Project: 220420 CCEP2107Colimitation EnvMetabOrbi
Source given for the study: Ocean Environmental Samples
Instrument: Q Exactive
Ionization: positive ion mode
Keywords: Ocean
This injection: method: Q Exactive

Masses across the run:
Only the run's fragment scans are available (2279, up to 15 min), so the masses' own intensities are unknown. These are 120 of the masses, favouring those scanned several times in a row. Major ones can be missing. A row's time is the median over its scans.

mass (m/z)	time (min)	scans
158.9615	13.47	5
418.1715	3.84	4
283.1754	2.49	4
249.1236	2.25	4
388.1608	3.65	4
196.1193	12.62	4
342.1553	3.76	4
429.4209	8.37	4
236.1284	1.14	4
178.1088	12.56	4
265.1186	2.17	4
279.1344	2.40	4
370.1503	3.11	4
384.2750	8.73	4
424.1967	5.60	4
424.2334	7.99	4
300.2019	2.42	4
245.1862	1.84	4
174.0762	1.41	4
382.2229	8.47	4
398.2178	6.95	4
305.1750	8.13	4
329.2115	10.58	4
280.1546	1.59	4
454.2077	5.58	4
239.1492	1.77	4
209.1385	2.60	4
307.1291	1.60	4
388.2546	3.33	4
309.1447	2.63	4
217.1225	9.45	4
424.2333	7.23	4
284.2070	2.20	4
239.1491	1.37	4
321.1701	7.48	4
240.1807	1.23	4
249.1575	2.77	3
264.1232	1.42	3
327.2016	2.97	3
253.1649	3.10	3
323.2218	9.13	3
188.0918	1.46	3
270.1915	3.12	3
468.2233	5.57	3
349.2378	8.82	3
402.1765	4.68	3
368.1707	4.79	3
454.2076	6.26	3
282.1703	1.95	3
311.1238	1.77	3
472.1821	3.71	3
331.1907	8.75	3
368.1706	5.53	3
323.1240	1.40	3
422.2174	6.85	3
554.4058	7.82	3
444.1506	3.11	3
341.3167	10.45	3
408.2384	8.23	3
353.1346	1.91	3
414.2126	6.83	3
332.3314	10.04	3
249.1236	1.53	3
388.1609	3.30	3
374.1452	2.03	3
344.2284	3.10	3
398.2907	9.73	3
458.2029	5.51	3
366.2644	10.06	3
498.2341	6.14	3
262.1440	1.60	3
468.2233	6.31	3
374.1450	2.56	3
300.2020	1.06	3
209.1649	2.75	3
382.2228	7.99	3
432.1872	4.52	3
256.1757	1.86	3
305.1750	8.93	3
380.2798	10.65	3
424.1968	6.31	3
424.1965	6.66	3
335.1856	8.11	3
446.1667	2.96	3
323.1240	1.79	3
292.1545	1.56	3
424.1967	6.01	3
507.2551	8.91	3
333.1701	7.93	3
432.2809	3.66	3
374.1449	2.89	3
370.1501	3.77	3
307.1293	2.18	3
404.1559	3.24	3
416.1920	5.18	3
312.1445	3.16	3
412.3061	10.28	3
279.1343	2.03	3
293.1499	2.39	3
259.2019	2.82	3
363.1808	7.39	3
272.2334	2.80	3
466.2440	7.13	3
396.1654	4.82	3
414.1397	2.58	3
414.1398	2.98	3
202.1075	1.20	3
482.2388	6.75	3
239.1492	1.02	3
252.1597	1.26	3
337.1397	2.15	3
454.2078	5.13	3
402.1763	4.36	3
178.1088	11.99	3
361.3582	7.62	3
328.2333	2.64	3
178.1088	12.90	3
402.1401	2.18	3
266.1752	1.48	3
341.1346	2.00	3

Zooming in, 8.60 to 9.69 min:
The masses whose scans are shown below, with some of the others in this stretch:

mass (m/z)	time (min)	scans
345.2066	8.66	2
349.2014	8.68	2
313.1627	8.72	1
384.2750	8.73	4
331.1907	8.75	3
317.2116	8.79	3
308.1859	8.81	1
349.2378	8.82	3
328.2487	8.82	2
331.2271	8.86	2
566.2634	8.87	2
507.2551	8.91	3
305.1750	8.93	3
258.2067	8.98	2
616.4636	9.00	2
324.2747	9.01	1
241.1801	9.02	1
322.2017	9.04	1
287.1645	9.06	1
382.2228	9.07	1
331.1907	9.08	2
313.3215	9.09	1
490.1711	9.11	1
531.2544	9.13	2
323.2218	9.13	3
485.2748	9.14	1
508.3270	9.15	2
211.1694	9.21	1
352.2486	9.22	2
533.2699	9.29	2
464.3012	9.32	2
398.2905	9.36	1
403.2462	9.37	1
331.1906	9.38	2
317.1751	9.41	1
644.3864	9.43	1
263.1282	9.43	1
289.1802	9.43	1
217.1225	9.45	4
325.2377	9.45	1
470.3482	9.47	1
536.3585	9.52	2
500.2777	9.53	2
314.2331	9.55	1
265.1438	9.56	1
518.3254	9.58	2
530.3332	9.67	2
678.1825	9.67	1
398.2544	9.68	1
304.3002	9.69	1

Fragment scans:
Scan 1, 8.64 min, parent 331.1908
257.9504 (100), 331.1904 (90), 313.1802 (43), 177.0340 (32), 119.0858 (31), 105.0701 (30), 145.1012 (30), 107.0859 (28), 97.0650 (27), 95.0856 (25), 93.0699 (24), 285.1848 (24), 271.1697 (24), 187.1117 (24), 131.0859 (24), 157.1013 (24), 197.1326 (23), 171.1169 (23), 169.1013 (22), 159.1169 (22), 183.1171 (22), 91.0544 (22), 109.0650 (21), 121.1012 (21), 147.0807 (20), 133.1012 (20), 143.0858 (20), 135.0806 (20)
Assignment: The ion is C20H27O4+. Confidence 1.00.
Peak formulas, by exact mass: 91.0544 C7H7+ | 93.0699 C7H9+ | 95.0856 C7H11+ | 97.0650 C6H9O+ | 105.0701 C8H9+ | 107.0859 C8H11+ | 109.0650 C7H9O+ | 119.0858 C9H11+ | 121.1012 C9H13+ | 131.0859 C10H11+ | 133.1012 C10H13+ | 135.0806 C9H11O+ | 143.0858 C11H11+ | 145.1012 C11H13+ | 147.0807 C10H11O+ | 157.1013 C12H13+ | 159.1169 C12H15+ | 169.1013 C13H13+ | 171.1169 C13H15+ | 183.1171 C14H15+ | 187.1117 C13H15O+ | 197.1326 C15H17+ | 271.1697 C18H23O2+ | 285.1848 C19H25O2+ | 313.1802 C20H25O3+ | 331.1904 C20H27O4+ (precursor)

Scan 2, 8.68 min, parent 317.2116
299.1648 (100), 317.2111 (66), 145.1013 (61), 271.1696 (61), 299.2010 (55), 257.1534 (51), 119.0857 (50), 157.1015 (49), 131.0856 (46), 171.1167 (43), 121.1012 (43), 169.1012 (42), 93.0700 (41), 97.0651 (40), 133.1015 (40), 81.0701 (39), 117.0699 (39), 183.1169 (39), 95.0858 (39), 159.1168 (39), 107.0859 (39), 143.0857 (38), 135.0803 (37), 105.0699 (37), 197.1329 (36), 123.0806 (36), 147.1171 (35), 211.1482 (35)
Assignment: C20H29O3+; most likely C20H28O3 as [M+H]+. No structure assigned. Confidence 0.71.
Peak formulas, by exact mass: 81.0701 C6H9+ | 93.0700 C7H9+ | 95.0858 C7H11+ | 97.0651 C6H9O+ | 105.0699 C8H9+ | 107.0859 C8H11+ | 117.0699 C9H9+ | 119.0857 C9H11+ | 121.1012 C9H13+ | 123.0806 C8H11O+ | 131.0856 C10H11+ | 133.1015 C10H13+ | 135.0803 C9H11O+ | 143.0857 C11H11+ | 145.1013 C11H13+ | 147.1171 C11H15+ | 157.1015 C12H13+ | 159.1168 C12H15+ | 169.1012 C13H13+ | 171.1167 C13H15+ | 183.1169 C14H15+ | 197.1329 C15H17+ | 211.1482 C16H19+ | 257.1534 C17H21O2+ | 271.1696 C18H23O2+ | 299.2010 C20H27O2+ | 317.2111 C20H29O3+ (precursor)
Possible structures for C20H28O3 [M+H]+ (probability): hydroxyretinoate, CC(C=CC1=C(C)C(O)CCC1(C)C)=CC=CC(C)=CC(=O)O (0.16) | CCC1OC(=O)CCCC=CCC=CCC=CC2C1CC1OC12 (0.03) | CCC=CCC=CC=CC=CC1OC(=O)CCCC=CCC1O (0.03) | other (0.78)

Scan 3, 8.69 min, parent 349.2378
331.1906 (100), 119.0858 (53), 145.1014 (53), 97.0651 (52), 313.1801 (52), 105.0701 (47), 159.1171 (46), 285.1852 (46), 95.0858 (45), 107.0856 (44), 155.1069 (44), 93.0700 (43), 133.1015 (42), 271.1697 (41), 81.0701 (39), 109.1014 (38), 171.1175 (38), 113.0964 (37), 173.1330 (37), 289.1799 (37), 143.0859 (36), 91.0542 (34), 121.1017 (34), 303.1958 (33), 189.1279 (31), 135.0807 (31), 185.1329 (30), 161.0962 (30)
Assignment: The ion is C21H33O4+. Confidence 1.00.
Peak formulas, by exact mass: 81.0701 C6H9+ | 91.0542 C7H7+ | 93.0700 C7H9+ | 95.0858 C7H11+ | 97.0651 C6H9O+ | 105.0701 C8H9+ | 107.0856 C8H11+ | 109.1014 C8H13+ | 113.0964 C7H13O+ | 119.0858 C9H11+ | 121.1017 C9H13+ | 133.1015 C10H13+ | 135.0807 C9H11O+ | 143.0859 C11H11+ | 145.1014 C11H13+ | 155.1069 C9H15O2+ | 159.1171 C12H15+ | 161.0962 C11H13O+ | 171.1175 C13H15+ | 173.1330 C13H17+ | 185.1329 C14H17+ | 189.1279 C13H17O+ | 271.1697 C18H23O2+ | 285.1852 C19H25O2+ | 289.1799 C18H25O3+ | 303.1958 C19H27O3+

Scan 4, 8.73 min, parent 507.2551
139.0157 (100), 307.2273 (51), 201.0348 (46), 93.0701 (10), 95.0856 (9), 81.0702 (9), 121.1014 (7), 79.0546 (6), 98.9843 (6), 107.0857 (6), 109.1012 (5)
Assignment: Low-mass fragments fit 121.1014 C9H13+, 109.1012 C8H13+, 107.0857 C8H11+, 95.0856 C7H11+, 93.0701 C7H9+, 81.0702 C6H9+, 79.0546 C6H7+. No formula scored well. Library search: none.

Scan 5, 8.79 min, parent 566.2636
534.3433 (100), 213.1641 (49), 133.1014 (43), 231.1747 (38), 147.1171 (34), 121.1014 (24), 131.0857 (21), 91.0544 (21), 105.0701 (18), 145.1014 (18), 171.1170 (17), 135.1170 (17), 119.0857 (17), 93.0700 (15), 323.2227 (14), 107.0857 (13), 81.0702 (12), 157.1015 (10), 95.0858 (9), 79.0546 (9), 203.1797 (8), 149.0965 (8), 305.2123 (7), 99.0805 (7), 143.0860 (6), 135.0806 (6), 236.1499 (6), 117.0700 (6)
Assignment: Ion formula probably C25H44NO11S+. Confidence 0.75.
Peak formulas, by exact mass: 79.0546 C6H7+ | 81.0702 C6H9+ | 91.0544 C7H7+ | 93.0700 C7H9+ | 95.0858 C7H11+ | 99.0805 C6H11O+ | 105.0701 C8H9+ | 107.0857 C8H11+ | 117.0700 C9H9+ | 119.0857 C9H11+ | 121.1014 C9H13+ | 131.0857 C10H11+ | 133.1014 C10H13+ | 135.0806 C9H11O+ | 135.1170 C10H15+ | 143.0860 C11H11+ | 145.1014 C11H13+ | 147.1171 C11H15+ | 149.0965 C10H13O+ | 157.1015 C12H13+ | 171.1170 C13H15+ | 203.1797 C15H23+ | 213.1641 C16H21+ | 231.1747 C16H23O+ | 236.1499 C10H22NO5+ | 305.2123 C19H29O3+ | 323.2227 C19H31O4+

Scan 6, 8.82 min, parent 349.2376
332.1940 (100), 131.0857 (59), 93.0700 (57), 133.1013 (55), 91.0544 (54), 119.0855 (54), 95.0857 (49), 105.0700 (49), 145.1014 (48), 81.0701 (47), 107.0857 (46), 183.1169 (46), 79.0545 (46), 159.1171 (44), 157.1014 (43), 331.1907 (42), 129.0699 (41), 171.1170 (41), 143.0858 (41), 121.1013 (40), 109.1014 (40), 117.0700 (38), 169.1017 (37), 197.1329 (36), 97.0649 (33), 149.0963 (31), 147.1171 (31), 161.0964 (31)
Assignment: C21H33O4+; most likely C21H32O4 as [M+H]+. No structure assigned. Confidence 0.86.
Peak formulas, by exact mass: 79.0545 C6H7+ | 81.0701 C6H9+ | 91.0544 C7H7+ | 93.0700 C7H9+ | 95.0857 C7H11+ | 97.0649 C6H9O+ | 105.0700 C8H9+ | 107.0857 C8H11+ | 109.1014 C8H13+ | 117.0700 C9H9+ | 119.0855 C9H11+ | 121.1013 C9H13+ | 129.0699 C10H9+ | 131.0857 C10H11+ | 133.1013 C10H13+ | 143.0858 C11H11+ | 145.1014 C11H13+ | 147.1171 C11H15+ | 149.0963 C10H13O+ | 157.1014 C12H13+ | 159.1171 C12H15+ | 161.0964 C11H13O+ | 169.1017 C13H13+ | 171.1170 C13H15+ | 183.1169 C14H15+

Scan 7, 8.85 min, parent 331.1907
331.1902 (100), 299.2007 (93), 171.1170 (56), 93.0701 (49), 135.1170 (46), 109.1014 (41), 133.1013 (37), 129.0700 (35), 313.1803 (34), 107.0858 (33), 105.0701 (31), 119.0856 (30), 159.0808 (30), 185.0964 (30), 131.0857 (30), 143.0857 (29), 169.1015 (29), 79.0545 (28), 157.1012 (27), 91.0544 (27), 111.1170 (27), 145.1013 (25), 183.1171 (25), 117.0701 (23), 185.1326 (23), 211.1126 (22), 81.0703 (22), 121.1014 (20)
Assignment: The ion is C20H27O4+. Confidence 1.00.
Peak formulas, by exact mass: 79.0545 C6H7+ | 81.0703 C6H9+ | 91.0544 C7H7+ | 93.0701 C7H9+ | 105.0701 C8H9+ | 107.0858 C8H11+ | 109.1014 C8H13+ | 111.1170 C8H15+ | 117.0701 C9H9+ | 119.0856 C9H11+ | 121.1014 C9H13+ | 129.0700 C10H9+ | 131.0857 C10H11+ | 133.1013 C10H13+ | 135.1170 C10H15+ | 143.0857 C11H11+ | 145.1013 C11H13+ | 157.1012 C12H13+ | 159.0808 C11H11O+ | 169.1015 C13H13+ | 171.1170 C13H15+ | 183.1171 C14H15+ | 185.0964 C13H13O+ | 185.1326 C14H17+ | 211.1126 C15H15O+ | 313.1803 C20H25O3+ | 331.1902 C20H27O4+ (precursor)

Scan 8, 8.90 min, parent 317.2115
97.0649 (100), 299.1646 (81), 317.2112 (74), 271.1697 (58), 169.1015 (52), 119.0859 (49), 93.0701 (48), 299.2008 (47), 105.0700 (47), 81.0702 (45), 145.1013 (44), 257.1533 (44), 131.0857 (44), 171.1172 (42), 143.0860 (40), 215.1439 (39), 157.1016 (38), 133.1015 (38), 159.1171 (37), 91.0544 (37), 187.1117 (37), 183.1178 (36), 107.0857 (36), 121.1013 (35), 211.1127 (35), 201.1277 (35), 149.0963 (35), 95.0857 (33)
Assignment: C20H29O3+; most likely C20H28O3 as [M+H]+. No structure assigned. Confidence 0.71.
Peak formulas, by exact mass: 81.0702 C6H9+ | 91.0544 C7H7+ | 93.0701 C7H9+ | 95.0857 C7H11+ | 97.0649 C6H9O+ | 105.0700 C8H9+ | 107.0857 C8H11+ | 119.0859 C9H11+ | 121.1013 C9H13+ | 131.0857 C10H11+ | 133.1015 C10H13+ | 143.0860 C11H11+ | 145.1013 C11H13+ | 149.0963 C10H13O+ | 157.1016 C12H13+ | 159.1171 C12H15+ | 169.1015 C13H13+ | 171.1172 C13H15+ | 183.1178 C14H15+ | 187.1117 C13H15O+ | 201.1277 C14H17O+ | 215.1439 C15H19O+ | 257.1533 C17H21O2+ | 271.1697 C18H23O2+ | 299.2008 C20H27O2+ | 317.2112 C20H29O3+ (precursor)

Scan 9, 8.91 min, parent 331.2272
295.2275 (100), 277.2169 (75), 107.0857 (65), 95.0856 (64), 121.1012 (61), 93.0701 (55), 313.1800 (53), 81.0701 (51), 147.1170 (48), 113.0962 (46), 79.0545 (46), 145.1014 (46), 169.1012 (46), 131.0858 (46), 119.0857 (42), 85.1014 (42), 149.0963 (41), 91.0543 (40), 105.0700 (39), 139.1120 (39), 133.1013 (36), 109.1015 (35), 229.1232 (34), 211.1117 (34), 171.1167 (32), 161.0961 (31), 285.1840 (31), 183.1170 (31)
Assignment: The ion is C21H31O3+. Confidence 1.00.
Peak formulas, by exact mass: 79.0545 C6H7+ | 81.0701 C6H9+ | 85.1014 C6H13+ | 91.0543 C7H7+ | 93.0701 C7H9+ | 95.0856 C7H11+ | 105.0700 C8H9+ | 107.0857 C8H11+ | 109.1015 C8H13+ | 113.0962 C7H13O+ | 119.0857 C9H11+ | 121.1012 C9H13+ | 131.0858 C10H11+ | 133.1013 C10H13+ | 139.1120 C9H15O+ | 145.1014 C11H13+ | 147.1170 C11H15+ | 149.0963 C10H13O+ | 161.0961 C11H13O+ | 169.1012 C13H13+ | 171.1167 C13H15+ | 183.1170 C14H15+ | 229.1232 C15H17O2+ | 277.2169 C18H29O2+

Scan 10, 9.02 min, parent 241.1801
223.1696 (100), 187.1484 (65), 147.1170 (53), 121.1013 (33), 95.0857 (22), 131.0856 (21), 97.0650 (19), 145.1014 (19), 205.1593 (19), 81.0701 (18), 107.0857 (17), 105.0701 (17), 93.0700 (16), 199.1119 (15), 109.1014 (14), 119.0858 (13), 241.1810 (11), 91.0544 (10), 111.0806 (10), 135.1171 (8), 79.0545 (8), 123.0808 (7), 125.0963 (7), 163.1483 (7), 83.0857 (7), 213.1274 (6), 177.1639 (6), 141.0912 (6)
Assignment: The ion is C14H25O3+. Confidence 0.98.
Peak formulas, by exact mass: 79.0545 C6H7+ | 81.0701 C6H9+ | 83.0857 C6H11+ | 91.0544 C7H7+ | 93.0700 C7H9+ | 95.0857 C7H11+ | 97.0650 C6H9O+ | 105.0701 C8H9+ | 107.0857 C8H11+ | 109.1014 C8H13+ | 111.0806 C7H11O+ | 119.0858 C9H11+ | 121.1013 C9H13+ | 123.0808 C8H11O+ | 125.0963 C8H13O+ | 131.0856 C10H11+ | 135.1171 C10H15+ | 141.0912 C8H13O2+ | 145.1014 C11H13+ | 147.1170 C11H15+ | 163.1483 C12H19+ | 177.1639 C13H21+ | 187.1484 C14H19+ | 205.1593 C14H21O+ | 223.1696 C14H23O2+ | 241.1810 C14H25O3+ (precursor)

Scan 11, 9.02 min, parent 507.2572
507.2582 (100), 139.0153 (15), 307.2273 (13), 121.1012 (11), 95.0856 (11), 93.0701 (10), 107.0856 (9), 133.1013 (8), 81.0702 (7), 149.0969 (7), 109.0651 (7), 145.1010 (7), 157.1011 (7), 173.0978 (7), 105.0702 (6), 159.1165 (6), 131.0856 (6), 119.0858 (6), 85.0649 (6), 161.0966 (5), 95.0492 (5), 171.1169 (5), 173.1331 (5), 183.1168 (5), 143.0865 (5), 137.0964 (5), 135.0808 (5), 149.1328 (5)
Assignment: A weak lead: MGMG 16:4, C25H40O9, [M+Na]+. This ion alone may not settle the call. Confidence 0.52.
Peak formulas, by exact mass: 81.0702 C6H9+ | 85.0649 C5H9O+ | 93.0701 C7H9+ | 95.0492 C6H7O+ | 95.0856 C7H11+ | 105.0702 C8H9+ | 107.0856 C8H11+ | 109.0651 C7H9O+ | 119.0858 C9H11+ | 121.1012 C9H13+ | 131.0856 C10H11+ | 133.1013 C10H13+ | 135.0808 C9H11O+ | 137.0964 C9H13O+ | 143.0865 C11H11+ | 145.1010 C11H13+ | 149.0969 C10H13O+ | 149.1328 C11H17+ | 157.1011 C12H13+ | 159.1165 C12H15+ | 161.0966 C11H13O+ | 171.1169 C13H15+ | 173.1331 C13H17+ | 183.1168 C14H15+ | 307.2273 C19H31O3+ | 507.2582 C25H40NaO9+ (precursor)

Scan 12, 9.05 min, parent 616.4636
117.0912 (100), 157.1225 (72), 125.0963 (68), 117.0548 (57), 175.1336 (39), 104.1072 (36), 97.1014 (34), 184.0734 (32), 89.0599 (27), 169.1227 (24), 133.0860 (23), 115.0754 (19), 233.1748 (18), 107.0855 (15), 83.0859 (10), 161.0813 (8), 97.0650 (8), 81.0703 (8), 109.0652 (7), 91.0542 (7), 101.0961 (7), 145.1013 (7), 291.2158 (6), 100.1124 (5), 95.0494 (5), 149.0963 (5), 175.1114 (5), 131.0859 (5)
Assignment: Low-mass fragments fit 169.1227 C10H17O2+, 161.0813 C7H13O4+, 157.1225 C9H17O2+, 149.0963 C10H13O+, 145.1013 C11H13+, 133.0860 C6H13O3+, 131.0859 C10H11+, 125.0963 C8H13O+, 117.0912 C6H13O2+, 117.0548 C5H9O3+, 115.0754 C6H11O2+, 109.0652 C7H9O+, 107.0855 C8H11+, 104.1072 C5H14NO+, 101.0961 C6H13O+, 100.1124 C6H14N+, 97.1014 C7H13+, 97.0650 C6H9O+, 95.0494 C6H7O+, 91.0542 C7H7+, 89.0599 C4H9O2+, 83.0859 C6H11+, 81.0703 C6H9+. No formula scored well. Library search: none.

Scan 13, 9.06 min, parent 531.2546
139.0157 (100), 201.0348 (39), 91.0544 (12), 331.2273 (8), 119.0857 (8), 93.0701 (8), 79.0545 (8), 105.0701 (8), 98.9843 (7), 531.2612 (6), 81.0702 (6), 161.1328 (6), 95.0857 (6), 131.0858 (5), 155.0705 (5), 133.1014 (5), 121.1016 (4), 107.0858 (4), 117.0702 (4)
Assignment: Low-mass fragments fit 161.1328 C12H17+, 131.0858 C10H11+, 119.0857 C9H11+, 105.0701 C8H9+, 95.0857 C7H11+, 93.0701 C7H9+, 91.0544 C7H7+, 81.0702 C6H9+, 79.0545 C6H7+. Candidate ion formulas, none certain: C26H44O7PS+, score 0.10. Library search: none.

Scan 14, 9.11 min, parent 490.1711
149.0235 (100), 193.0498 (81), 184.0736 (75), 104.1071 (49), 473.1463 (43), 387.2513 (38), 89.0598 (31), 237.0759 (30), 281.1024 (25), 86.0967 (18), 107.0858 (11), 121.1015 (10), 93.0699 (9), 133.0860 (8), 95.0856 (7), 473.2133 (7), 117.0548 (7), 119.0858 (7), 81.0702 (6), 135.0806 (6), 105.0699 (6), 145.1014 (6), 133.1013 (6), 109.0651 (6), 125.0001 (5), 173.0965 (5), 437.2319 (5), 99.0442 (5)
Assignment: Level 4: C24H28NO10+.
Peak formulas, by exact mass: 81.0702 C6H9+ | 89.0598 C4H9O2+ | 93.0699 C7H9+ | 95.0856 C7H11+ | 99.0442 C5H7O2+ | 105.0699 C8H9+ | 107.0858 C8H11+ | 109.0651 C7H9O+ | 117.0548 C5H9O3+ | 119.0858 C9H11+ | 121.1015 C9H13+ | 133.0860 C6H13O3+ | 133.1013 C10H13+ | 135.0806 C9H11O+ | 145.1014 C11H13+ | 149.0235 C8H5O3+ | 173.0965 C12H13O+ | 193.0498 C10H9O4+ | 237.0759 C12H13O5+ | 281.1024 C14H17O6+ | 473.1463 C24H25O10+

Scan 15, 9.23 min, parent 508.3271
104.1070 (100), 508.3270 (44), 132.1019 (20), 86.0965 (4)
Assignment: [M+H]+ of C28H45NO7; probably CCC=CCC=CCC=CCC=CCC=CCC(=O)OCC(O)COC(OCC[N+](C)(C)C)C(=O)[O-] or a near isomer. Confidence 0.71.
Peak formulas, by exact mass: 86.0965 C5H12N+ | 104.1070 C5H14NO+ | 132.1019 C6H14NO2+ | 508.3270 C28H46NO7+ (precursor)

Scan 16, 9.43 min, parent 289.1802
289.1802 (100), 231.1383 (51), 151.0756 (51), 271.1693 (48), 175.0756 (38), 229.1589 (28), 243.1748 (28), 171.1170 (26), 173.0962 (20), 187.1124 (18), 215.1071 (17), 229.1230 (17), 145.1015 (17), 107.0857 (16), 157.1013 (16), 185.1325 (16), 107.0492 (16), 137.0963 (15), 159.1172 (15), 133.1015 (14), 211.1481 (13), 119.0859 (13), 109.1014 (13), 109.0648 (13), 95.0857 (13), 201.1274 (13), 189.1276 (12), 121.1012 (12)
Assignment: The ion is C18H25O3+. May be an in-source fragment. Confidence 1.00.
Peak formulas, by exact mass: 95.0857 C7H11+ | 107.0492 C7H7O+ | 107.0857 C8H11+ | 109.0648 C7H9O+ | 109.1014 C8H13+ | 119.0859 C9H11+ | 121.1012 C9H13+ | 133.1015 C10H13+ | 137.0963 C9H13O+ | 145.1015 C11H13+ | 151.0756 C9H11O2+ | 157.1013 C12H13+ | 159.1172 C12H15+ | 171.1170 C13H15+ | 173.0962 C12H13O+ | 175.0756 C11H11O2+ | 185.1325 C14H17+ | 187.1124 C13H15O+ | 189.1276 C13H17O+ | 201.1274 C14H17O+ | 211.1481 C16H19+ | 215.1071 C14H15O2+ | 229.1230 C15H17O2+ | 229.1589 C16H21O+ | 231.1383 C15H19O2+ | 243.1748 C17H23O+ | 271.1693 C18H23O2+ | 289.1802 C18H25O3+ (precursor)

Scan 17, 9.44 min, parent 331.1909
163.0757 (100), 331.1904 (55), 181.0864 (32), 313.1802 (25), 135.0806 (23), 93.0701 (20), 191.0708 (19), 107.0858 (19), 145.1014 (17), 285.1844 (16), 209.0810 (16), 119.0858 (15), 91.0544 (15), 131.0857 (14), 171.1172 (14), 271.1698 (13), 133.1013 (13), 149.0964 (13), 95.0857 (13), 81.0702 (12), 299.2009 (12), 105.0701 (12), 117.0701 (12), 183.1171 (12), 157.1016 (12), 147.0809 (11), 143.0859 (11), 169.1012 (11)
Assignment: The ion is C20H27O4+. Confidence 1.00.
Peak formulas, by exact mass: 81.0702 C6H9+ | 91.0544 C7H7+ | 93.0701 C7H9+ | 95.0857 C7H11+ | 105.0701 C8H9+ | 107.0858 C8H11+ | 117.0701 C9H9+ | 119.0858 C9H11+ | 131.0857 C10H11+ | 133.1013 C10H13+ | 135.0806 C9H11O+ | 143.0859 C11H11+ | 145.1014 C11H13+ | 147.0809 C10H11O+ | 149.0964 C10H13O+ | 157.1016 C12H13+ | 163.0757 C10H11O2+ | 169.1012 C13H13+ | 171.1172 C13H15+ | 181.0864 C10H13O3+ | 183.1171 C14H15+ | 191.0708 C11H11O3+ | 209.0810 C11H13O4+ | 271.1698 C18H23O2+ | 313.1802 C20H25O3+ | 331.1904 C20H27O4+ (precursor)

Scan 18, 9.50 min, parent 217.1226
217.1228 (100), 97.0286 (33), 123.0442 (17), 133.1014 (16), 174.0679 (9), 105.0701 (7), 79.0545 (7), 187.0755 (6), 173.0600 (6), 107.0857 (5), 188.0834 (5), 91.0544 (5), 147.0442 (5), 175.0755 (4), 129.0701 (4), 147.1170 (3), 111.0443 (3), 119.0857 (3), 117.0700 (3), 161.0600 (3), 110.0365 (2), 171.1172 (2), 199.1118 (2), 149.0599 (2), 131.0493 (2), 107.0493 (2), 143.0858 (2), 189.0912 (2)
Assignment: The ion is C14H17O2+. Confidence 1.00.
Peak formulas, by exact mass: 79.0545 C6H7+ | 91.0544 C7H7+ | 97.0286 C5H5O2+ | 105.0701 C8H9+ | 107.0493 C7H7O+ | 107.0857 C8H11+ | 111.0443 C6H7O2+ | 117.0700 C9H9+ | 119.0857 C9H11+ | 123.0442 C7H7O2+ | 129.0701 C10H9+ | 131.0493 C9H7O+ | 133.1014 C10H13+ | 143.0858 C11H11+ | 147.0442 C9H7O2+ | 147.1170 C11H15+ | 149.0599 C9H9O2+ | 161.0600 C10H9O2+ | 171.1172 C13H15+ | 173.0600 C11H9O2+ | 174.0679 C11H10O2+• | 175.0755 C11H11O2+ | 187.0755 C12H11O2+ | 188.0834 C12H12O2+• | 189.0912 C12H13O2+ | 199.1118 C14H15O+ | 217.1228 C14H17O2+ (precursor)

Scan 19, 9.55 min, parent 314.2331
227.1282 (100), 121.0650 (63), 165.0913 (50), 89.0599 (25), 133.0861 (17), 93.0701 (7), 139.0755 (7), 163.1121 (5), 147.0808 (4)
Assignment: The ion is C17H32NO4+. Confidence 1.00.
Peak formulas, by exact mass: 93.0701 C7H9+ | 121.0650 C8H9O+ | 139.0755 C8H11O2+ | 147.0808 C10H11O+ | 163.1121 C11H15O+ | 165.0913 C10H13O2+ | 227.1282 C12H19O4+

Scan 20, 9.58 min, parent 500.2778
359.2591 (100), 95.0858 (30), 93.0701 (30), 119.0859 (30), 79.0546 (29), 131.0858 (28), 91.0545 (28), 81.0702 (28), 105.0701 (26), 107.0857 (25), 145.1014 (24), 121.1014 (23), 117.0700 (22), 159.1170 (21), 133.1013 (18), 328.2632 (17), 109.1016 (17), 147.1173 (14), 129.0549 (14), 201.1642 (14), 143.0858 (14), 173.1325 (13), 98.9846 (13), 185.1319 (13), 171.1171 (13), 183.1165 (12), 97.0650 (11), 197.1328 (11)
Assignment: [M+H]+ of LPE 20:5, C25H42NO7P (rule-based lipid annotation).
Peak formulas, by exact mass: 79.0546 C6H7+ | 81.0702 C6H9+ | 91.0545 C7H7+ | 93.0701 C7H9+ | 95.0858 C7H11+ | 97.0650 C6H9O+ | 98.9846 H4O4P+ | 105.0701 C8H9+ | 107.0857 C8H11+ | 109.1016 C8H13+ | 117.0700 C9H9+ | 119.0859 C9H11+ | 121.1014 C9H13+ | 129.0549 C6H9O3+ | 131.0858 C10H11+ | 133.1013 C10H13+ | 143.0858 C11H11+ | 145.1014 C11H13+ | 147.1173 C11H15+ | 159.1170 C12H15+ | 171.1171 C13H15+ | 173.1325 C13H17+ | 183.1165 C14H15+ | 185.1319 C14H17+ | 197.1328 C15H17+ | 201.1642 C15H21+ | 328.2632 C22H34NO+ | 359.2591 C23H35O3+

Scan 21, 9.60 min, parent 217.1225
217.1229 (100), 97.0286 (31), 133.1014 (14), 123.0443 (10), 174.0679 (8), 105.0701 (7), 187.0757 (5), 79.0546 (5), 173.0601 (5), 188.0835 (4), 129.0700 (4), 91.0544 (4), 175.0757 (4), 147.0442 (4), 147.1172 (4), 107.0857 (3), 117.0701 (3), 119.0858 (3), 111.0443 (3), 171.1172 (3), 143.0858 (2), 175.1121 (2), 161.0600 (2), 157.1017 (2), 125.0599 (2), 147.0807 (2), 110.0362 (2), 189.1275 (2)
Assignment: The ion is C14H17O2+. Confidence 1.00.
Peak formulas, by exact mass: 79.0546 C6H7+ | 91.0544 C7H7+ | 97.0286 C5H5O2+ | 105.0701 C8H9+ | 107.0857 C8H11+ | 111.0443 C6H7O2+ | 117.0701 C9H9+ | 119.0858 C9H11+ | 123.0443 C7H7O2+ | 125.0599 C7H9O2+ | 129.0700 C10H9+ | 133.1014 C10H13+ | 143.0858 C11H11+ | 147.0442 C9H7O2+ | 147.0807 C10H11O+ | 147.1172 C11H15+ | 157.1017 C12H13+ | 161.0600 C10H9O2+ | 171.1172 C13H15+ | 173.0601 C11H9O2+ | 174.0679 C11H10O2+• | 175.0757 C11H11O2+ | 175.1121 C12H15O+ | 187.0757 C12H11O2+ | 188.0835 C12H12O2+• | 189.1275 C13H17O+ | 217.1229 C14H17O2+ (precursor)

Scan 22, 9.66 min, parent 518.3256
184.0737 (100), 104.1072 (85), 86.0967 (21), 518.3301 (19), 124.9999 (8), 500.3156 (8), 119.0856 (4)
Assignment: [M+H]+ of LPC 18:3, C26H48NO7P (rule-based lipid annotation). The chain is known only by its carbons and double bonds.
Peak formulas, by exact mass: 86.0967 C5H12N+ | 104.1072 C5H14NO+ | 119.0856 C9H11+ | 124.9999 C2H6O4P+ | 184.0737 C5H15NO4P+ | 500.3156 C26H47NO6P+ | 518.3301 C26H49NO7P+ (precursor)

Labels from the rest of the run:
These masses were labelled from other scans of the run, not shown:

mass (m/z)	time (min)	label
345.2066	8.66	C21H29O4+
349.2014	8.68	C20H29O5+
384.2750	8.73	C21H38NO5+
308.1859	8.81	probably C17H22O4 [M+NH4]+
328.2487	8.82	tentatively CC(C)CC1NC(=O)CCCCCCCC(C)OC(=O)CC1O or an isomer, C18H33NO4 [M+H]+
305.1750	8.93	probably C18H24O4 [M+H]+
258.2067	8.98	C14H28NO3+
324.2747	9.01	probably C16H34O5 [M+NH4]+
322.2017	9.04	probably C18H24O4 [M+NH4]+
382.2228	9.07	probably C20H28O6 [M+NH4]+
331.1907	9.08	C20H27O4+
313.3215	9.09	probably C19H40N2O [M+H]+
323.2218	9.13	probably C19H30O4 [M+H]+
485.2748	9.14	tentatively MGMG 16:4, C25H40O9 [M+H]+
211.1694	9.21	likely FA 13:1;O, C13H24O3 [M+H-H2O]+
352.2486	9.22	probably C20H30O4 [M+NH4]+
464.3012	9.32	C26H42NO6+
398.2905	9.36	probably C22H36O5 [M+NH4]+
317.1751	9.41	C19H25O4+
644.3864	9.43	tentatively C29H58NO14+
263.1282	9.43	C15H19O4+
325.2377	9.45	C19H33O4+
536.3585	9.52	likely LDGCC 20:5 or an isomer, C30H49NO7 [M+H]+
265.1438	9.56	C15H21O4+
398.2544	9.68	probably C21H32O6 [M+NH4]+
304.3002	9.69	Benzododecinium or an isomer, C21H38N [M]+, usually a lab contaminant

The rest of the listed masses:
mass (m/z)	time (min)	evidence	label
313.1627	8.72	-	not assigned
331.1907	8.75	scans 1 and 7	C20H27O4+
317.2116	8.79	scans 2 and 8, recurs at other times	probably C20H28O3 [M+H]+ (perhaps background, or a peak's tail)
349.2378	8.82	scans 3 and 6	probably C21H32O4 [M+H]+
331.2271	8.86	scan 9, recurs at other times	C21H31O3+ (perhaps background, or a peak's tail)
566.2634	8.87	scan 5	tentatively C25H44NO11S+
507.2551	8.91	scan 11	tentatively MGMG 16:4, C25H40O9 [M+Na]+
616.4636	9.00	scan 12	not assigned
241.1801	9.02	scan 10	C14H25O3+
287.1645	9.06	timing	probably [M+H-H2O]+ of the molecule that gives 322.2017 (C18H24O4)
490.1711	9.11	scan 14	C24H28NO10+
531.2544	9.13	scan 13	not assigned
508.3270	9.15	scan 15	likely CCC=CCC=CCC=CCC=CCC=CCC(=O)OCC(O)COC(OCC[N+](C)(C)C)C(=O)[O-] or an isomer, C28H45NO7 [M+H]+
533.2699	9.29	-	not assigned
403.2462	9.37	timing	probably [M+Na]+ of the molecule that gives 398.2905 (C22H36O5)
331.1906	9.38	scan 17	C20H27O4+
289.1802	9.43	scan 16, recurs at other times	C18H25O3+ (perhaps background, or a peak's tail)
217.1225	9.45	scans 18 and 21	C14H17O2+
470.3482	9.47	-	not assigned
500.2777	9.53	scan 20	LPE 20:5, C25H42NO7P [M+H]+
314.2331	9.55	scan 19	C17H32NO4+
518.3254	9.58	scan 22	LPC 18:3, C26H48NO7P [M+H]+
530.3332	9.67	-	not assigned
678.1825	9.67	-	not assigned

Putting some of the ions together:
- At 9.04 min, 2 masses probably come from one molecule, C18H24O4: 322.2017 [M+NH4]+ and 287.1645 [M+H-H2O]+.
- At 9.36 min, 2 masses probably come from one molecule, C22H36O5: 398.2905 [M+NH4]+ and 403.2462 [M+Na]+.